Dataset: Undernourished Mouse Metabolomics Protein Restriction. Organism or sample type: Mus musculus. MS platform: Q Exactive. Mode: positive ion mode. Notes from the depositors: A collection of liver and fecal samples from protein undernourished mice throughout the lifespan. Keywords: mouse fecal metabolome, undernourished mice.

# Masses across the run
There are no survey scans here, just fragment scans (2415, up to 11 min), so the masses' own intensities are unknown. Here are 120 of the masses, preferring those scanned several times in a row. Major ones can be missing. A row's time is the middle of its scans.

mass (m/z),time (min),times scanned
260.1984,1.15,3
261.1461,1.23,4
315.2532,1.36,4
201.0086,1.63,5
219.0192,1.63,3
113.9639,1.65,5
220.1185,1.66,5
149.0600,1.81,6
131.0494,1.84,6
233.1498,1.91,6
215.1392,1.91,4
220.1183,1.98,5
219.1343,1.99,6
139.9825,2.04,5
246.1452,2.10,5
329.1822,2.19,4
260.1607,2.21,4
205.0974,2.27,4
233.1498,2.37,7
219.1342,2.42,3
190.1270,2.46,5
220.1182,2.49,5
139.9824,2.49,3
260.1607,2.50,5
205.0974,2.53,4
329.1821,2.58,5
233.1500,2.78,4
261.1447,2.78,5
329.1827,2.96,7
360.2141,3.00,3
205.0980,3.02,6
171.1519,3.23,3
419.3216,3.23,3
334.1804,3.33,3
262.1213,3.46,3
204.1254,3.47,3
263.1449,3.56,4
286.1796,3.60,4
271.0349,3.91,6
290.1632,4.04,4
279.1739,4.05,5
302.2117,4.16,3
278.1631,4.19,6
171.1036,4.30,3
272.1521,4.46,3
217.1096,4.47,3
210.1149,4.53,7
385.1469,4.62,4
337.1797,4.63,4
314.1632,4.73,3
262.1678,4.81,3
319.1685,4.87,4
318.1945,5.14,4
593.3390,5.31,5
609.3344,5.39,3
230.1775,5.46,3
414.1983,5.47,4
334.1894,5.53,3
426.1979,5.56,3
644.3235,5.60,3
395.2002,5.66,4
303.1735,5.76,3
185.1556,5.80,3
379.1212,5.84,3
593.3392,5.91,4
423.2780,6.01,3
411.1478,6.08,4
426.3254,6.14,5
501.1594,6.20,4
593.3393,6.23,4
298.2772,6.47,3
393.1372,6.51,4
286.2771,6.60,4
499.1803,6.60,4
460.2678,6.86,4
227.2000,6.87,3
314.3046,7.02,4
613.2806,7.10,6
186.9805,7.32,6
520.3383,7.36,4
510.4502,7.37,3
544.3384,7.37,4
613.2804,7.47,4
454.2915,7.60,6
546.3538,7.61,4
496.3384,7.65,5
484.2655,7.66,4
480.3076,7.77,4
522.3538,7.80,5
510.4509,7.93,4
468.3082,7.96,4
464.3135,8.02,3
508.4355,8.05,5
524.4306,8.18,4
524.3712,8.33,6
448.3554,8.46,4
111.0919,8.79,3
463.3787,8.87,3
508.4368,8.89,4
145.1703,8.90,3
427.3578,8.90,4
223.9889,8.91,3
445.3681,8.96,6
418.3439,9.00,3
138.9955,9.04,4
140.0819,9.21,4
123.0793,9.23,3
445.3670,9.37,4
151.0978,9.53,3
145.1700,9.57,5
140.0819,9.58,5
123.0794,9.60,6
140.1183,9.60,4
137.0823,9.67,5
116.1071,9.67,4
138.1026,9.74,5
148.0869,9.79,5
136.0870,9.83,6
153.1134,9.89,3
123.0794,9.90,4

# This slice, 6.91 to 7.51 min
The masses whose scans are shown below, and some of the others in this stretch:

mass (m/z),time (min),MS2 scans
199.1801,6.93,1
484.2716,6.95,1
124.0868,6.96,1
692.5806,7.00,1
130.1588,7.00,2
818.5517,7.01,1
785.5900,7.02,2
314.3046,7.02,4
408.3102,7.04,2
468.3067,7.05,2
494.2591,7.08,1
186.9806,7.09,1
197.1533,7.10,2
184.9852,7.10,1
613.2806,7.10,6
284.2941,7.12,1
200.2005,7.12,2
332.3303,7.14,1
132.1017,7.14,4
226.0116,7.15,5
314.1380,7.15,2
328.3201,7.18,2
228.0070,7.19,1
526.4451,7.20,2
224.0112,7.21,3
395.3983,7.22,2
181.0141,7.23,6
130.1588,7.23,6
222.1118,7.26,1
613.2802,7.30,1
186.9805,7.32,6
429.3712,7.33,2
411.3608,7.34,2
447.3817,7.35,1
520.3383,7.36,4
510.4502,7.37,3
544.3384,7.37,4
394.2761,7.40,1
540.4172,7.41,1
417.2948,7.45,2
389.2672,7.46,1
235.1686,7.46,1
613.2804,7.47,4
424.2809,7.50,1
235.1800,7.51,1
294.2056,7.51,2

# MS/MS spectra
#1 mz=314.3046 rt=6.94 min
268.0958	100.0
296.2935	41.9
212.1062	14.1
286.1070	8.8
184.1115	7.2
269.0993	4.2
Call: Best ion formula, uncertain: C19H40NO2+. A better scan would help confirm this. Much of the strong signal is not assigned to this ion.

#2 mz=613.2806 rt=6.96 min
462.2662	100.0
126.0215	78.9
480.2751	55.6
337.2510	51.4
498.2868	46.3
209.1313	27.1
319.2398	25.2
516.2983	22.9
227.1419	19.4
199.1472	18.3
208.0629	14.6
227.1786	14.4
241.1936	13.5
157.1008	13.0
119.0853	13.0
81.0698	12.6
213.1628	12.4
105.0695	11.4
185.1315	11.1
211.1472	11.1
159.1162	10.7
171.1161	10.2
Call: [M+NH4]+ of C26H45NO10S2; a weak lead is 3-Sulfocholyltaurine, CC(CCC(=O)NCCS(=O)(=O)O)C1CCC2C3C(O)CC4CC(OS(=O)(=O)O)CCC4(C)C3CC(O)C12C or something close to it. Confidence 0.52. Class: Steroids and steroid derivatives.
Possible structures for C26H45NO10S2 [M+NH4]+ (probability): 0.26 3-Sulfocholyltaurine, CC(CCC(=O)NCCS(=O)(=O)O)C1CCC2C3C(O)CC4CC(OS(=O)(=O)O)CCC4(C)C3CC(O)C12C | 0.16 CC(CCC(=O)NCCS(=O)(=O)O)C1CCC2C3C(OS(=O)(=O)O)CC4CC(O)CCC4(C)C3CC(O)C12C | 0.58 other
Annotated peaks: 81.0698: C6H9+ | 105.0695: C8H9+ | 119.0853: C9H11+ | 126.0215: C2H8NO3S+ | 157.1008: C12H13+ | 159.1162: C12H15+ | 171.1161: C13H15+ | 185.1315: C14H17+ | 199.1472: C15H19+ | 208.0629: C7H14NO4S+ | 211.1472: C16H19+ | 213.1628: C16H21+ | 227.1419: C16H19O+ | 227.1786: C17H23+ | 516.2983: C26H46NO7S+

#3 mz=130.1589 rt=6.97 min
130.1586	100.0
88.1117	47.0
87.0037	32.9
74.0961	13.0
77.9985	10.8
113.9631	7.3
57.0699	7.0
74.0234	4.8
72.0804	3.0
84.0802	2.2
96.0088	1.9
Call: Ion formula C8H20N+; adduct and structure open. Confidence 0.95. Class: Organonitrogen compounds. A better scan would help confirm this.
Annotated peaks: 57.0699: C4H9+ | 72.0804: C4H10N+ | 74.0961: C4H12N+ | 88.1117: C5H14N+ | 130.1586: C8H20N+ (precursor)

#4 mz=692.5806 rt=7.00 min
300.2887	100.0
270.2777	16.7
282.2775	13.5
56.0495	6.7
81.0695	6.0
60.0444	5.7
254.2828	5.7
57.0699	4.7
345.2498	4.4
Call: Best ion formula, uncertain: C42H78NO6+. Confidence 0.68.
Annotated peaks: 56.0495: C3H6N+ | 57.0699: C4H9+ | 60.0444: C2H6NO+ | 81.0695: C6H9+ | 254.2828: C17H36N+ | 270.2777: C17H36NO+ | 282.2775: C18H36NO+ | 300.2887: C18H38NO2+

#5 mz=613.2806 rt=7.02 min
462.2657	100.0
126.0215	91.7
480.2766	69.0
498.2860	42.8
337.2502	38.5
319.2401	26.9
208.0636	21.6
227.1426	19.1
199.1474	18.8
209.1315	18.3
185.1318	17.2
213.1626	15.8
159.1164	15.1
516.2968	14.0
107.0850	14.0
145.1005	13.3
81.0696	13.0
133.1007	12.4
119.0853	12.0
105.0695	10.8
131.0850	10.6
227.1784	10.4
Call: [M+NH4]+ of C26H45NO10S2; a weak lead is 3-Sulfocholyltaurine, CC(CCC(=O)NCCS(=O)(=O)O)C1CCC2C3C(O)CC4CC(OS(=O)(=O)O)CCC4(C)C3CC(O)C12C or something close to it. Confidence 0.52. Class: Steroids and steroid derivatives.
Possible structures for C26H45NO10S2 [M+NH4]+ (probability): 0.26 3-Sulfocholyltaurine, CC(CCC(=O)NCCS(=O)(=O)O)C1CCC2C3C(O)CC4CC(OS(=O)(=O)O)CCC4(C)C3CC(O)C12C | 0.16 CC(CCC(=O)NCCS(=O)(=O)O)C1CCC2C3C(OS(=O)(=O)O)CC4CC(O)CCC4(C)C3CC(O)C12C | 0.58 other
Annotated peaks: 81.0696: C6H9+ | 105.0695: C8H9+ | 107.0850: C8H11+ | 119.0853: C9H11+ | 126.0215: C2H8NO3S+ | 131.0850: C10H11+ | 133.1007: C10H13+ | 145.1005: C11H13+ | 159.1164: C12H15+ | 185.1318: C14H17+ | 199.1474: C15H19+ | 208.0636: C7H14NO4S+ | 213.1626: C16H21+ | 227.1426: C16H19O+ | 227.1784: C17H23+ | 516.2968: C26H46NO7S+

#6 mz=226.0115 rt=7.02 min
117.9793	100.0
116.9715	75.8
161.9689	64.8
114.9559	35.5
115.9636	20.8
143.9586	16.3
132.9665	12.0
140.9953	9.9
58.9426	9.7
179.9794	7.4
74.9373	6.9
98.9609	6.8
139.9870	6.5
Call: Reads as inorganic or metal-containing ion. Confidence 0.80.

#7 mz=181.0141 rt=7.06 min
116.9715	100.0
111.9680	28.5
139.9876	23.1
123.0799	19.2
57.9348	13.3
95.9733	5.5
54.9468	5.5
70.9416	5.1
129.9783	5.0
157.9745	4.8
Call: Reads as inorganic or metal-containing ion. Confidence 0.80.

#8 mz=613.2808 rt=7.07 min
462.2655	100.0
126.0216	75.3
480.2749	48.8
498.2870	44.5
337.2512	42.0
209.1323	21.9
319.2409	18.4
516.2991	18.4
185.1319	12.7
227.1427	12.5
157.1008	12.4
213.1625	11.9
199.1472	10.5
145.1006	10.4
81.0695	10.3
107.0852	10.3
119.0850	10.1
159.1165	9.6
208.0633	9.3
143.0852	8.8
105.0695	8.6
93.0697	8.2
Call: [M+NH4]+ of C26H45NO10S2; a weak lead is 3-Sulfocholyltaurine, CC(CCC(=O)NCCS(=O)(=O)O)C1CCC2C3C(O)CC4CC(OS(=O)(=O)O)CCC4(C)C3CC(O)C12C or something close to it. Confidence 0.52. Class: Steroids and steroid derivatives.
Possible structures for C26H45NO10S2 [M+NH4]+ (probability): 0.26 3-Sulfocholyltaurine, CC(CCC(=O)NCCS(=O)(=O)O)C1CCC2C3C(O)CC4CC(OS(=O)(=O)O)CCC4(C)C3CC(O)C12C | 0.16 CC(CCC(=O)NCCS(=O)(=O)O)C1CCC2C3C(OS(=O)(=O)O)CC4CC(O)CCC4(C)C3CC(O)C12C | 0.58 other
Annotated peaks: 81.0695: C6H9+ | 93.0697: C7H9+ | 105.0695: C8H9+ | 107.0852: C8H11+ | 119.0850: C9H11+ | 126.0216: C2H8NO3S+ | 143.0852: C11H11+ | 145.1006: C11H13+ | 157.1008: C12H13+ | 159.1165: C12H15+ | 185.1319: C14H17+ | 199.1472: C15H19+ | 208.0633: C7H14NO4S+ | 213.1625: C16H21+ | 227.1427: C16H19O+ | 516.2991: C26H46NO7S+

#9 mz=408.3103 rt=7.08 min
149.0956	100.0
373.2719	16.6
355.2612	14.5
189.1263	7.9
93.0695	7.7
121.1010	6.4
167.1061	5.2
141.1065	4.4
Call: Likely formula C24H38O4 ([M+NH4]+, ion C24H42NO4+). A better scan would help confirm this. Confidence 0.71.
Possible structures for C24H38O4 [M+NH4]+ (probability): 0.20 7alpha-hydroxy-3-oxo-5beta-cholan-24-oate, CC(CCC(=O)O)C1CCC2C3C(O)CC4CC(=O)CCC4(C)C3CCC12C | 0.18 12alpha-hydroxy-3-oxo-5beta-cholan-24-oate, CC(CCC(=O)O)C1CCC2C3CCC4CC(=O)CCC4(C)C3CC(O)C12C | 0.09 CC(CCC(=O)O)C1CCC2C3CC(=O)C4CC(O)CCC4(C)C3CCC12C | 0.04 1alpha-Hydroxy-3-oxo-5beta-cholan-24-oic Acid, CC(CCC(=O)O)C1CCC2C3CCC4CC(=O)CC(O)C4(C)C3CCC12C | 0.03 7-Ketoisodeoxycholic acid, CC(CCC(=O)O)C1CCC2C3C(=O)CC4CCCCC4(C)C3CC(O)C12C | 0.46 other
Annotated peaks: 93.0695: C7H9+ | 121.1010: C9H13+ | 149.0956: C10H13O+ | 167.1061: C10H15O2+ | 189.1263: C13H17O+ | 355.2612: C24H35O2+ | 373.2719: C24H37O3+

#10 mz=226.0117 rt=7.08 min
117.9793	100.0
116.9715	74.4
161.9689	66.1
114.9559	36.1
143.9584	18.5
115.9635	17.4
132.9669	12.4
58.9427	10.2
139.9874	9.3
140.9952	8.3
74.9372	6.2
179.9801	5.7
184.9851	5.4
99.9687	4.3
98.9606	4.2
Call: Reads as inorganic or metal-containing ion. Confidence 0.80.

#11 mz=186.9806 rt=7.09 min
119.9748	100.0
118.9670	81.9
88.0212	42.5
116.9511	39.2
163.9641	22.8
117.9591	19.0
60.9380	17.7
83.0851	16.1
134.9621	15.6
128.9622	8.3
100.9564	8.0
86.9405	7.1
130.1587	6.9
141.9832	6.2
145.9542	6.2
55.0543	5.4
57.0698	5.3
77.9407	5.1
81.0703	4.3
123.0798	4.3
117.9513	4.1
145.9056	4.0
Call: Reads as inorganic or metal-containing ion. Confidence 0.80.

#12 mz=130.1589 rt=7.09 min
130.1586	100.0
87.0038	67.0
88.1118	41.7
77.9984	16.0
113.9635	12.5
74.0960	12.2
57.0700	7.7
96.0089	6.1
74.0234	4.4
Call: Ion formula C8H20N+; adduct and structure open. May be an in-source fragment.

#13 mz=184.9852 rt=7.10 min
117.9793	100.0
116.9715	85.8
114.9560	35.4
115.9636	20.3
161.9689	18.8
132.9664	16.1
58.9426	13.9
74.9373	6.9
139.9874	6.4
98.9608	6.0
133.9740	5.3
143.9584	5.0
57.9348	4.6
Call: Reads as inorganic or metal-containing ion. Confidence 0.80.

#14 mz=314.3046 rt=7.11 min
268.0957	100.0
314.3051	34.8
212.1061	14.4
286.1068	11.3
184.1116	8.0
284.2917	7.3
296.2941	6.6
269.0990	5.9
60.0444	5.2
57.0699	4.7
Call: Best ion formula, uncertain: C19H40NO2+. Much of the strong signal is not assigned to this ion.

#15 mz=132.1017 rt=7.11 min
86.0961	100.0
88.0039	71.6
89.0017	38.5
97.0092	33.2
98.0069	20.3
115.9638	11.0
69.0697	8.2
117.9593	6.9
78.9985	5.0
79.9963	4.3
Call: Likely formula C6H13NO2 ([M+H]+, ion C6H14NO2+). Much of the strong signal is not assigned to this ion.

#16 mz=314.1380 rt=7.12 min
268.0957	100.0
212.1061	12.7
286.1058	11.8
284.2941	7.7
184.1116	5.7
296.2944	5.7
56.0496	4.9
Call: Tentatively Coumarin 314, CCOC(=O)c1cc2cc3c4c(c2oc1=O)CCCN4CCC3 (C18H19NO4, [M+H]+). Confidence 0.51.
Possible structures for C18H19NO4 [M+H]+ (probability): 0.51 Coumarin 314, CCOC(=O)c1cc2cc3c4c(c2oc1=O)CCCN4CCC3 | 0.49 other
Annotated peaks: 56.0496: C3H6N+ | 184.1116: C13H14N+ | 212.1061: C14H14NO+ | 268.0957: C16H14NO3+ | 286.1058: C16H16NO4+

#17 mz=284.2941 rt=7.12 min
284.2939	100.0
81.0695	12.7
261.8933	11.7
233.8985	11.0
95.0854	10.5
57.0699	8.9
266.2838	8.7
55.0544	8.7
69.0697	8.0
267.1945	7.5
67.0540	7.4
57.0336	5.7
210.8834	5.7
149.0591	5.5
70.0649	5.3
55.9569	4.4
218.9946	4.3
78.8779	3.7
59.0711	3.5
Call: Likely formula C18H37NO ([M+H]+, ion C18H38NO+). Confidence 0.75.
Annotated peaks: 55.0544: C4H7+ | 57.0336: C3H5O+ | 57.0699: C4H9+ | 67.0540: C5H7+ | 69.0697: C5H9+ | 70.0649: C4H8N+ | 81.0695: C6H9+ | 95.0854: C7H11+ | 266.2838: C18H36N+ | 284.2939: C18H38NO+ (precursor)

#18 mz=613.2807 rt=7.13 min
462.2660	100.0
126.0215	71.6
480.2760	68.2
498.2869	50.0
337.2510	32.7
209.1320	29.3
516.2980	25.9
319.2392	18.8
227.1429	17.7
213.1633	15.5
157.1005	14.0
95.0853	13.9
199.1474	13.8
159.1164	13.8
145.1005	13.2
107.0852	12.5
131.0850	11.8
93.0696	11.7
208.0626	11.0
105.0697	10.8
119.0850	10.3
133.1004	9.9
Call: [M+NH4]+ of C26H45NO10S2; a weak lead is 3-Sulfocholyltaurine, CC(CCC(=O)NCCS(=O)(=O)O)C1CCC2C3C(O)CC4CC(OS(=O)(=O)O)CCC4(C)C3CC(O)C12C or something close to it. Confidence 0.52. Class: Steroids and steroid derivatives.
Possible structures for C26H45NO10S2 [M+NH4]+ (probability): 0.26 3-Sulfocholyltaurine, CC(CCC(=O)NCCS(=O)(=O)O)C1CCC2C3C(O)CC4CC(OS(=O)(=O)O)CCC4(C)C3CC(O)C12C | 0.16 CC(CCC(=O)NCCS(=O)(=O)O)C1CCC2C3C(OS(=O)(=O)O)CC4CC(O)CCC4(C)C3CC(O)C12C | 0.58 other
Annotated peaks: 93.0696: C7H9+ | 95.0853: C7H11+ | 105.0697: C8H9+ | 107.0852: C8H11+ | 119.0850: C9H11+ | 126.0215: C2H8NO3S+ | 131.0850: C10H11+ | 133.1004: C10H13+ | 145.1005: C11H13+ | 157.1005: C12H13+ | 159.1164: C12H15+ | 199.1474: C15H19+ | 213.1633: C16H21+ | 227.1429: C16H19O+ | 516.2980: C26H46NO7S+

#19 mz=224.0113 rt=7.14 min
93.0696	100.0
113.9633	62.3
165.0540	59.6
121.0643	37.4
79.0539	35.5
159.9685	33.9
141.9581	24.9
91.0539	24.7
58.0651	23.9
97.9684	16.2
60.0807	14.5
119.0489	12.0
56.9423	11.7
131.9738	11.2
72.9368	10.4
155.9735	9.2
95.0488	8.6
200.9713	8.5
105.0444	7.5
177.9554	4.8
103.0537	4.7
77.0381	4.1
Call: Reads as inorganic or metal-containing ion. A better scan would help confirm this. Confidence 0.76.

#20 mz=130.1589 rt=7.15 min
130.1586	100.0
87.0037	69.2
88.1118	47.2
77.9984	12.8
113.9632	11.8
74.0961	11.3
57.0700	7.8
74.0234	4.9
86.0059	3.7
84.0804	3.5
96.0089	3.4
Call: Ion formula C8H20N+; adduct and structure open. May be an in-source fragment.

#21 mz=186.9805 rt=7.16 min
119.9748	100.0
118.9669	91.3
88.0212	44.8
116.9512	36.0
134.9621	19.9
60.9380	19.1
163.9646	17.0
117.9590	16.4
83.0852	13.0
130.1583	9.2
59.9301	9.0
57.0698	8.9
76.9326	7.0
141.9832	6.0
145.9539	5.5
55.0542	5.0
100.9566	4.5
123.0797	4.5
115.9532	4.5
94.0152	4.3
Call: Reads as inorganic or metal-containing ion. Confidence 0.80.

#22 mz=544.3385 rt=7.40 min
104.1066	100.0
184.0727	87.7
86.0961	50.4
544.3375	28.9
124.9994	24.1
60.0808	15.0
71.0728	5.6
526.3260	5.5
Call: A weak lead: LPC 20:4, C28H50NO7P, [M+H]+. Confidence 0.62.
Annotated peaks: 60.0808: C3H10N+ | 86.0961: C5H12N+ | 104.1066: C5H14NO+ | 124.9994: C2H6O4P+ | 184.0727: C5H15NO4P+ | 526.3260: C28H49NO6P+ | 544.3375: C28H51NO7P+ (precursor)

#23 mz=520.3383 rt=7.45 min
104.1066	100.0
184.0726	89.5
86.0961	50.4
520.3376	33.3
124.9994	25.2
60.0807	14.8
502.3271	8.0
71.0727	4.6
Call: Likely formula C26H51NO7P ([M]+, ion C26H51NO7P+). Confidence 0.75. Class: Glycerophospholipids. A better scan would help confirm this.
Annotated peaks: 60.0807: C3H10N+ | 86.0961: C5H12N+ | 104.1066: C5H14NO+ | 124.9994: C2H6O4P+ | 184.0726: C5H15NO4P+ | 502.3271: C26H49NO6P+ | 520.3376: C26H51NO7P+ (precursor)

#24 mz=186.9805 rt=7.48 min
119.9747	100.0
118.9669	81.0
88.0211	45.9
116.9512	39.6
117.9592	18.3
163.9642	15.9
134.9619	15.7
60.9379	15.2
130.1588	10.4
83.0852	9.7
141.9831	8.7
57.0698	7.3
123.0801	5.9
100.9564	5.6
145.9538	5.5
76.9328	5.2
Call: Reads as inorganic or metal-containing ion. Confidence 0.80.

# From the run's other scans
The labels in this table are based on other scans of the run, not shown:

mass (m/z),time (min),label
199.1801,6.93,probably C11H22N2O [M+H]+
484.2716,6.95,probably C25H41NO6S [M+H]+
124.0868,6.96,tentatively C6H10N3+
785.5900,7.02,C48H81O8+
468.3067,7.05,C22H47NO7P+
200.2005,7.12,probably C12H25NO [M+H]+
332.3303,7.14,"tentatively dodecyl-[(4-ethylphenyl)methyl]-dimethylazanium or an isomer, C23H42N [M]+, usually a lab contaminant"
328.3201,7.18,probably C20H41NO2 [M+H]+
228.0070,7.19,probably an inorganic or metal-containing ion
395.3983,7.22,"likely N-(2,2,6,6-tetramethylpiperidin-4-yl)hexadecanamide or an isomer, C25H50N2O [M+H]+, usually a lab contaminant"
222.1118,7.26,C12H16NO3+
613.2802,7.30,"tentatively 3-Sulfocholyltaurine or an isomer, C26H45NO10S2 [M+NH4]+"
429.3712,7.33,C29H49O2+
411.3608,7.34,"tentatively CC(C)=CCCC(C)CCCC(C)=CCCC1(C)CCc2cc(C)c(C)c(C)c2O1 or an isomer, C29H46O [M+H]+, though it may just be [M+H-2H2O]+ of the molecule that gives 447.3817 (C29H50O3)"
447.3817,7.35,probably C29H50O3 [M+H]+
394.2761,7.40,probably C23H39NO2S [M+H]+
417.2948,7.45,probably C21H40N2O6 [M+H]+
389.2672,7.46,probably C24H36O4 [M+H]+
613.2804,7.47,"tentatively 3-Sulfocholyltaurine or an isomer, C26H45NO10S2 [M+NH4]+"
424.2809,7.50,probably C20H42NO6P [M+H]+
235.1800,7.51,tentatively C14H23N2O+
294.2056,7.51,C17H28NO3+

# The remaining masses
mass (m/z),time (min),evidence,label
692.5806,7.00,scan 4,tentatively C42H78NO6+
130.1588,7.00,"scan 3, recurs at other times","probably C8H20N+ (perhaps background, or a peak's tail)"
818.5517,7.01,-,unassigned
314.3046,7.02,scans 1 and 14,tentatively C19H40NO2+ (the spectrum may be mixed)
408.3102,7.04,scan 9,probably C24H38O4 [M+NH4]+
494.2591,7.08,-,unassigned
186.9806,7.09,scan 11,probably an inorganic or metal-containing ion
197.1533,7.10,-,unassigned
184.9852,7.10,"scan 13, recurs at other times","probably an inorganic or metal-containing ion (perhaps background, or a peak's tail)"
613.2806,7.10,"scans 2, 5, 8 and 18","tentatively 3-Sulfocholyltaurine or an isomer, C26H45NO10S2 [M+NH4]+"
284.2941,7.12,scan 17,probably C18H37NO [M+H]+
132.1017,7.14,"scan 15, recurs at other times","probably C6H13NO2 [M+H]+ (the spectrum may be mixed) (perhaps background, or a peak's tail)"
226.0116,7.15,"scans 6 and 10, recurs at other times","probably an inorganic or metal-containing ion (perhaps background, or a peak's tail)"
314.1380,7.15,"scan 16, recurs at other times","tentatively Coumarin 314, C18H19NO4 [M+H]+, usually a lab contaminant (perhaps background, or a peak's tail)"
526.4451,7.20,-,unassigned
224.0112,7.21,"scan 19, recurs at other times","probably an inorganic or metal-containing ion (perhaps background, or a peak's tail)"
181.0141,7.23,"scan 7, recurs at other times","probably an inorganic or metal-containing ion (perhaps background, or a peak's tail)"
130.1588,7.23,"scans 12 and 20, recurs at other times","probably C8H20N+ (perhaps background, or a peak's tail)"
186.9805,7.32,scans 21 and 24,probably an inorganic or metal-containing ion
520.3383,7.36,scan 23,probably C26H51NO7P [M]+
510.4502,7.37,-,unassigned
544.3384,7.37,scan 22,"tentatively LPC 20:4, C28H50NO7P [M+H]+"
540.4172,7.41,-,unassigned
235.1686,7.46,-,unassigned